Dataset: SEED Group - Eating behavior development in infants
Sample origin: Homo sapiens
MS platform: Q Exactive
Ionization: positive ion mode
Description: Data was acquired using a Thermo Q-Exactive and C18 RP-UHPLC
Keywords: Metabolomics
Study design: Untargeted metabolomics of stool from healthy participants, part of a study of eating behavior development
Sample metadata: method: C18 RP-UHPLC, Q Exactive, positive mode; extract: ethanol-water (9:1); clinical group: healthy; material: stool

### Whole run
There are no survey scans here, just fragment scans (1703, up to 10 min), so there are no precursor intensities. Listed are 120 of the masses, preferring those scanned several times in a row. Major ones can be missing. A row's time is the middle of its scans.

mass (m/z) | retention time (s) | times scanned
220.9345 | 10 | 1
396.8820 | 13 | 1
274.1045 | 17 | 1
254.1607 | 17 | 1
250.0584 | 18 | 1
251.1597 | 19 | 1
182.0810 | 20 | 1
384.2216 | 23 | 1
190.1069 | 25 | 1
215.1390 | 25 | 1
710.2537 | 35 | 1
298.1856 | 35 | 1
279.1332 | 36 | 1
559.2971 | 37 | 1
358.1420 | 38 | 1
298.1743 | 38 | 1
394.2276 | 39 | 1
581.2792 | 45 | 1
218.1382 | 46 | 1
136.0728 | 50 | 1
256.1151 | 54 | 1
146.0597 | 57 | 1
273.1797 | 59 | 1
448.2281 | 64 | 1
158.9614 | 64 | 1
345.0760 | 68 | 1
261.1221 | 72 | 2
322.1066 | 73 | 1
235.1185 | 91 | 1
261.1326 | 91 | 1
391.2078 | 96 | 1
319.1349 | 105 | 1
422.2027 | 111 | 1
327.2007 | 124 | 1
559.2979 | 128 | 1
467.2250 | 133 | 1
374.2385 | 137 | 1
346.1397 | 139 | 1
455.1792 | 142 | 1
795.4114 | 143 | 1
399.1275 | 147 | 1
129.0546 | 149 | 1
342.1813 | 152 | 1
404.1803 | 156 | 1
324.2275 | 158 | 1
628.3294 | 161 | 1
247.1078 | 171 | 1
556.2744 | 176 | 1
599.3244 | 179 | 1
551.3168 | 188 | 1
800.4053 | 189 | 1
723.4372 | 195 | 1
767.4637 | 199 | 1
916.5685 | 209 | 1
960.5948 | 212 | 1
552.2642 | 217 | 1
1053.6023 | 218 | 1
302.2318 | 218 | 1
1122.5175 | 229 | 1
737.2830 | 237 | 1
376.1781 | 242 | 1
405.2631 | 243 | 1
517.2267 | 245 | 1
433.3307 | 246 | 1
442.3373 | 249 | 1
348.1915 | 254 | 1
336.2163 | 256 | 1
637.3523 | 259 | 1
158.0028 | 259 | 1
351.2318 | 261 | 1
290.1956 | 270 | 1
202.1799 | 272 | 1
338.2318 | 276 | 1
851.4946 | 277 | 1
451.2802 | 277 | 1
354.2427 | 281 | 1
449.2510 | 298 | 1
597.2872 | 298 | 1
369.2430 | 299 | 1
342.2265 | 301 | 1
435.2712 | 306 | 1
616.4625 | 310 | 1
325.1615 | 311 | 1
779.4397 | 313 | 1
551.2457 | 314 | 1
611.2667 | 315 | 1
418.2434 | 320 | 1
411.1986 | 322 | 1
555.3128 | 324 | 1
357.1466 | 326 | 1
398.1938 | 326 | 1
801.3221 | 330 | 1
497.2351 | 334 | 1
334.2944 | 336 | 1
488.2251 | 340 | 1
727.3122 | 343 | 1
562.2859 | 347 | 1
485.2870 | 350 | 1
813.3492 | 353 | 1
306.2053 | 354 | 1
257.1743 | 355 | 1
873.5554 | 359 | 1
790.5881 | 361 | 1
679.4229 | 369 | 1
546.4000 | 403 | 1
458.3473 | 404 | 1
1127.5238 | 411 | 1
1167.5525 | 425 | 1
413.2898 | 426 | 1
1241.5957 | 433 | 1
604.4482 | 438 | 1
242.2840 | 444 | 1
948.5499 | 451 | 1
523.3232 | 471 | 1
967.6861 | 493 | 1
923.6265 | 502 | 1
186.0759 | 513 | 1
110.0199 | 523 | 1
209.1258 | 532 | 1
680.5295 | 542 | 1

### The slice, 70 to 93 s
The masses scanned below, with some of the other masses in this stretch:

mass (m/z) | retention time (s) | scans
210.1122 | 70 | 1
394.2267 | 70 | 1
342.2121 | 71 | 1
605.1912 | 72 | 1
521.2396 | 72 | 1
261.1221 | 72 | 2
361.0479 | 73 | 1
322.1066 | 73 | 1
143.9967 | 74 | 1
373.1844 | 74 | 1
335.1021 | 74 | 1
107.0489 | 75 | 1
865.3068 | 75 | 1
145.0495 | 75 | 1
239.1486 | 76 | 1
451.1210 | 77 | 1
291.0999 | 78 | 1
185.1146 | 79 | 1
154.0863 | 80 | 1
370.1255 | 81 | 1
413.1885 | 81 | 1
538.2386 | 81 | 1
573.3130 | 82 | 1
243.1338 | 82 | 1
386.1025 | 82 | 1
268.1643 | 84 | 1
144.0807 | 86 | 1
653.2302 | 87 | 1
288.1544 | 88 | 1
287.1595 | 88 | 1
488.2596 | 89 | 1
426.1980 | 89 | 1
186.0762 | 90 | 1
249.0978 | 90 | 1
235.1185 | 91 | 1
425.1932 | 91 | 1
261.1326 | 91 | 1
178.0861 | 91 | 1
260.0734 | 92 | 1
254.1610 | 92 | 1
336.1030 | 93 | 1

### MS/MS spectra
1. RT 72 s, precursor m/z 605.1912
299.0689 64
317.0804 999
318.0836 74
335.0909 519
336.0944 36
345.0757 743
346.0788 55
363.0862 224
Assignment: Formula candidates: C35H29N2O8+ 0.50. Top candidate: [M+H]+ of C35H28N2O8. Assuming C35H29N2O8+: peaks explained: 345.0757 C21H13O5+, 317.0804 C20H13O4+.

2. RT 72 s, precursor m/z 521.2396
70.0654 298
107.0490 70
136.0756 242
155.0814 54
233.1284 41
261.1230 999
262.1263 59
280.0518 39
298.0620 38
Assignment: Fragments: 261.1230 C14H17N2O3+, 136.0756 C8H10NO+, 70.0654 C4H8N+. Composition C28H33N4O6+; not identified further. Estimated probability 1.00. Likely class: Carboxylic acids and derivatives.

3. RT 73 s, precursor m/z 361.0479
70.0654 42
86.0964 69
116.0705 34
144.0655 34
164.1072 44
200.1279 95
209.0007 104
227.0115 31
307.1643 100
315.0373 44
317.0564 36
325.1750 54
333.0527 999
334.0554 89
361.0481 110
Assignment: Losses from the precursor: CO to 333.0527. Fragments with one fitting formula: 86.0964 C5H12N+.

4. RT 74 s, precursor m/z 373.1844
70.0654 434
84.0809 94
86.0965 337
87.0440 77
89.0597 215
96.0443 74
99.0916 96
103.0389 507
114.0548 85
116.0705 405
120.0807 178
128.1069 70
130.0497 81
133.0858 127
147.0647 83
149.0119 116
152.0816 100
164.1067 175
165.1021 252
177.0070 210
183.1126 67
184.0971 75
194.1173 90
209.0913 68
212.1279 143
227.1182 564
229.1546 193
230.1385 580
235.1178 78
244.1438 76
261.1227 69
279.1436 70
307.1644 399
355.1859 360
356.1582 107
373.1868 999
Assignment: Losses from the precursor: NH3 to 356.1582. Fragments with one fitting formula: 165.1021 C9H13N2O+, 116.0705 C5H10NO2+, 103.0389 C4H7O3+, 86.0965 C5H12N+, 70.0654 C4H8N+. Possible markers: 86.0965 (leucine or isoleucine immonium), 70.0654 (proline immonium).

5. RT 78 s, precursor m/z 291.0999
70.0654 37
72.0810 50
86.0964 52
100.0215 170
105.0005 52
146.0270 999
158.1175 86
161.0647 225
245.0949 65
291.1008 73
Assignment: Assigned product ions: 158.1175 C8H16NO2+, 146.0270 C5H8NO2S+, 100.0215 C4H6NS+. Ion C11H19N2O5S+, likely [M+H]+ of C11H18N2O5S; structure open. Estimated probability 0.94.

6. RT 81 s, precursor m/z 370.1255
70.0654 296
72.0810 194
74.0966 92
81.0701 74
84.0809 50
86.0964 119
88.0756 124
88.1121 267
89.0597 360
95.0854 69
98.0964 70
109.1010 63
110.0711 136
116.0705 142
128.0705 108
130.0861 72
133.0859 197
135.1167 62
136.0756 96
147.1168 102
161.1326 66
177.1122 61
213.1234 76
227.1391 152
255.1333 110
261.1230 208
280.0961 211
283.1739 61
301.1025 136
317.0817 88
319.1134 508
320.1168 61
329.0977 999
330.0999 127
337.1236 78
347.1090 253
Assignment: Ion formula probably C18H21NNaO6+.

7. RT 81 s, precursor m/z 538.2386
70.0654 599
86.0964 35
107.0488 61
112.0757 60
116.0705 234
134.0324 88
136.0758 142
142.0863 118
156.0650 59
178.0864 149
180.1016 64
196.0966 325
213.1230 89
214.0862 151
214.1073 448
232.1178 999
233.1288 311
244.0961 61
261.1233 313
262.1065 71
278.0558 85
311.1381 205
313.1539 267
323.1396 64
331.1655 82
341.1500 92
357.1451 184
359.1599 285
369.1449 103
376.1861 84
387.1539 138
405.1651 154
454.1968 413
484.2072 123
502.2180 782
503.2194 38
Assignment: Peaks explained: 502.2180 C25H32N3O8+, 232.1178 C10H18NO5+. Ion C25H36N3O10+, likely [M+H]+ of C25H35N3O10; structure open. Estimated probability 0.98.
Possible structures for C25H35N3O10 [M+H]+ (probability): O=C(CN1CCCC1C(=O)NC(Cc1ccc(O)cc1)C(=O)N1CCCC1C(=O)O)C(O)C(O)C(O)CO (in silico) (0.08); O=C(CNC(Cc1ccc(O)cc1)C(=O)N1CCCC1C(=O)N1CCCC1C(=O)O)C(O)C(O)C(O)CO (in silico) (0.03); none of these (0.89)

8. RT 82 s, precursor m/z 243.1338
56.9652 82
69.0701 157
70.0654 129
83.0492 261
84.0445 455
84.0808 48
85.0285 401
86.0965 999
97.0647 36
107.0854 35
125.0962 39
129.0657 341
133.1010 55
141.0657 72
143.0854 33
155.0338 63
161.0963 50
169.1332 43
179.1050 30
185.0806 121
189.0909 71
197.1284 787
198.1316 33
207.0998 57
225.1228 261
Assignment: Ion C11H19N2O4+, likely [M+H]+ of C11H18N2O4; structure open. Estimated probability 0.80.
Possible structures for C11H18N2O4 [M+H]+ (probability): 3-(5-butan-2-yl-3,6-dioxopiperazin-2-yl)propanoic acid, CCC(C)C1NC(=O)C(CCC(=O)O)NC1=O (0.06); PyroglutamylIsoleucine, CCC(C)C(NC(=O)C1CCC(=O)N1)C(=O)O (0.06); Pyroglutamylleucine, CC(C)CC(NC(=O)C1CCC(=O)N1)C(=O)O (0.05); none of these (0.83)

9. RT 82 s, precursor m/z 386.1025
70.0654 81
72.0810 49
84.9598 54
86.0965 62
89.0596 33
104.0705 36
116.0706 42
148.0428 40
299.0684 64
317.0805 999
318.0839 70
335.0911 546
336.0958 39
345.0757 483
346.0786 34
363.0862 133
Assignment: Fragments with one fitting formula: 86.0965 C5H12N+, 70.0654 C4H8N+. Formula candidates: C18H21NNaO5S+ 0.09.

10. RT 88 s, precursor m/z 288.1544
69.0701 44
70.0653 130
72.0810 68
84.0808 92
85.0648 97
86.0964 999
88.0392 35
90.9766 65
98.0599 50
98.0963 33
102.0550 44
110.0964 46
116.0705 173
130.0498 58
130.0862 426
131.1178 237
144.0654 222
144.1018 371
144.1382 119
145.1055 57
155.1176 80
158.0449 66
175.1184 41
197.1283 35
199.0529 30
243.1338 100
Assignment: Fragments with one fitting formula: 144.1018 C7H14NO2+, 144.0654 C6H10NO3+, 131.1178 C6H15N2O+, 130.0862 C6H12NO2+, 86.0964 C5H12N+. Possible markers: 86.0964 (leucine or isoleucine immonium). Formula candidates: C12H22N3O5+ 0.16.

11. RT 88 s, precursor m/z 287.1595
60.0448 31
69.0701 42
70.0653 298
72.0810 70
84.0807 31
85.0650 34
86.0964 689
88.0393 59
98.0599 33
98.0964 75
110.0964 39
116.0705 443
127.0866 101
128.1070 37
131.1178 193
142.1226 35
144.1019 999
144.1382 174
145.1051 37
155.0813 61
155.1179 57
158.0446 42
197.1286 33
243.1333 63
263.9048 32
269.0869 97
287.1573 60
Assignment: Ion C13H23N2O5+, likely [M+H]+ of C13H22N2O5; structure open. Estimated probability 0.94.

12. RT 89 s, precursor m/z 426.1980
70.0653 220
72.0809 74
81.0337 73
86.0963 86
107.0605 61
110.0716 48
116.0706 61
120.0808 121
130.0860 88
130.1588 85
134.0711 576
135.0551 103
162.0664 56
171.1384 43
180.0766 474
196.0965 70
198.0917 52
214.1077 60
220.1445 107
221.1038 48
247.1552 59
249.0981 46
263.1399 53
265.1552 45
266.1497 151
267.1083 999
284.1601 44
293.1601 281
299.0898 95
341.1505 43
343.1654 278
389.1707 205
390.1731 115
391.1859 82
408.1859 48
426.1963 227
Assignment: Fragments with one fitting formula: 134.0711 C7H8N3+, 130.0860 C6H12NO2+, 120.0808 C8H10N+, 86.0963 C5H12N+, 70.0653 C4H8N+. Possible markers: 70.0653 (proline immonium). Formula candidates: C18H28N5O7+ 0.22.

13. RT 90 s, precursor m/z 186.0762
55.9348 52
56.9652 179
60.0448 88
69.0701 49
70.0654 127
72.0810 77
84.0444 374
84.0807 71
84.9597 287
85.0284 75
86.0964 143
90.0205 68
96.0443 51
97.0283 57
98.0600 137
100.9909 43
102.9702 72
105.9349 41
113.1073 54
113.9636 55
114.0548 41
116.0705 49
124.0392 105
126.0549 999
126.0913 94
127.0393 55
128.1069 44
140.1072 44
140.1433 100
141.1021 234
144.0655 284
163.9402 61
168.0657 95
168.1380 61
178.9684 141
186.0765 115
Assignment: Composition C8H12NO4+; not identified further. Estimated probability 1.00.
Possible structures for C8H13NO5 [M+H-H2O]+ (probability): CC(=O)NC1C2OCC(O2)C(O)C1O (0.16); none of these (0.84)

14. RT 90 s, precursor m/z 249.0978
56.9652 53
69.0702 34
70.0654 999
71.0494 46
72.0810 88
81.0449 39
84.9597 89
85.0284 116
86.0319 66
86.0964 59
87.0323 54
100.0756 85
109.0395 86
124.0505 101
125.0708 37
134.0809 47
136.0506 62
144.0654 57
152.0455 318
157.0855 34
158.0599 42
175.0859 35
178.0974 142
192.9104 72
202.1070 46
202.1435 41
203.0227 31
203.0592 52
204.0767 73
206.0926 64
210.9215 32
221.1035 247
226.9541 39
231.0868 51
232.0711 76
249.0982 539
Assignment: Composition C11H13N4O3+; not identified further. Estimated probability 0.98. Likely class: Carboxylic acids and derivatives.

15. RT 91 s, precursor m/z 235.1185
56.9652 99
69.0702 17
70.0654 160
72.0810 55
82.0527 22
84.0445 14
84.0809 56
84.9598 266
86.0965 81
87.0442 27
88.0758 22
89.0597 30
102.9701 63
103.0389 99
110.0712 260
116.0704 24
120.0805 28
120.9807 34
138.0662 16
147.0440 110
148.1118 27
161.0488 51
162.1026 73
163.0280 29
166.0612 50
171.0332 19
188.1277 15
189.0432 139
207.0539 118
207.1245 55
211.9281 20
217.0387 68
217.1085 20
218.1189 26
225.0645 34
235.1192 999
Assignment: Losses from the precursor: CO to 207.1245. Ion formula probably C11H15N4O2+. Estimated probability 0.69.

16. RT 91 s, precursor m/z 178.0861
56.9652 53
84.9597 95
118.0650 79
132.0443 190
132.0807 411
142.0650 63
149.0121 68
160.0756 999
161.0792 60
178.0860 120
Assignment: Ion C10H12NO2+, likely [M+H]+ of C10H11NO2; structure open. Estimated probability 0.88.
Possible structures for C10H11NO2 [M+H]+ (probability): 3-(2-hydroxyethyl)-1,3-dihydroindol-2-one, O=C1Nc2ccccc2C1CCO (0.08); 3-hydroxy-1,3,4,5-tetrahydro-1-benzazepin-2-one, O=C1Nc2ccccc2CCC1O (0.08); 3a-Hydroxyfuroindoline, OC12CCOC1Nc1ccccc12 (0.04); CC1c2ccccc2NC(=O)C1O (in silico) (0.03); none of these (0.77)

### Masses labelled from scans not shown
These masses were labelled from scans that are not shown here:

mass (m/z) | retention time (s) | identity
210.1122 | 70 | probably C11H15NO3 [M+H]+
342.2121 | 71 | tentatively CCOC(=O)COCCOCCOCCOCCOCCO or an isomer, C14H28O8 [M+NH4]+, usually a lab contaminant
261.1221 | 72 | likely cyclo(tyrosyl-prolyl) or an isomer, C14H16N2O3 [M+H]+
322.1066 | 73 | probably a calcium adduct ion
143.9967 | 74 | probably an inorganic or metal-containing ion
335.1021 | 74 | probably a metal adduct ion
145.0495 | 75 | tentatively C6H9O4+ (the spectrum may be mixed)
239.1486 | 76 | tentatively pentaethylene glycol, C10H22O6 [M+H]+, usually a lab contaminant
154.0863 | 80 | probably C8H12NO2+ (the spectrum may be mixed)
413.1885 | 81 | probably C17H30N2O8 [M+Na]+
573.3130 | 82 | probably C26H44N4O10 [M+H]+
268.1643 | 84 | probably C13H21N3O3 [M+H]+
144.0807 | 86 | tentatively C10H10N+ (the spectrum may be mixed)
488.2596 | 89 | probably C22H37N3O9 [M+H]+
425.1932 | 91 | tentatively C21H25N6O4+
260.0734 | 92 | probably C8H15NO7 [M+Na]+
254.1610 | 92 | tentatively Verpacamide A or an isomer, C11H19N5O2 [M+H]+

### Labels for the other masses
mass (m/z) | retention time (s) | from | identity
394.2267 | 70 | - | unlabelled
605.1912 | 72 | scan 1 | unlabelled
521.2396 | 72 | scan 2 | C28H33N4O6+
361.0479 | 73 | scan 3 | unlabelled
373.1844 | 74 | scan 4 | unlabelled
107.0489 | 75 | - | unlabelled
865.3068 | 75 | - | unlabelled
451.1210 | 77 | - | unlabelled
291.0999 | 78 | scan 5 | probably C11H18N2O5S [M+H]+
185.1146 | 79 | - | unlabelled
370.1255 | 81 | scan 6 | tentatively C18H21NNaO6+
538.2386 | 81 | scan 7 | probably C25H35N3O10 [M+H]+
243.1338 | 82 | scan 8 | probably C11H18N2O4 [M+H]+
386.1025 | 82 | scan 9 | unlabelled
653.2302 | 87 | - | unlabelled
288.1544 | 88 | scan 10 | unlabelled
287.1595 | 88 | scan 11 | probably C13H22N2O5 [M+H]+
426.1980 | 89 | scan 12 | unlabelled
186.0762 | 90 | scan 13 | C8H12NO4+
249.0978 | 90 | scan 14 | C11H13N4O3+
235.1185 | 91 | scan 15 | tentatively C11H15N4O2+
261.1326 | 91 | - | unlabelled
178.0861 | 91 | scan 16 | probably C10H11NO2 [M+H]+
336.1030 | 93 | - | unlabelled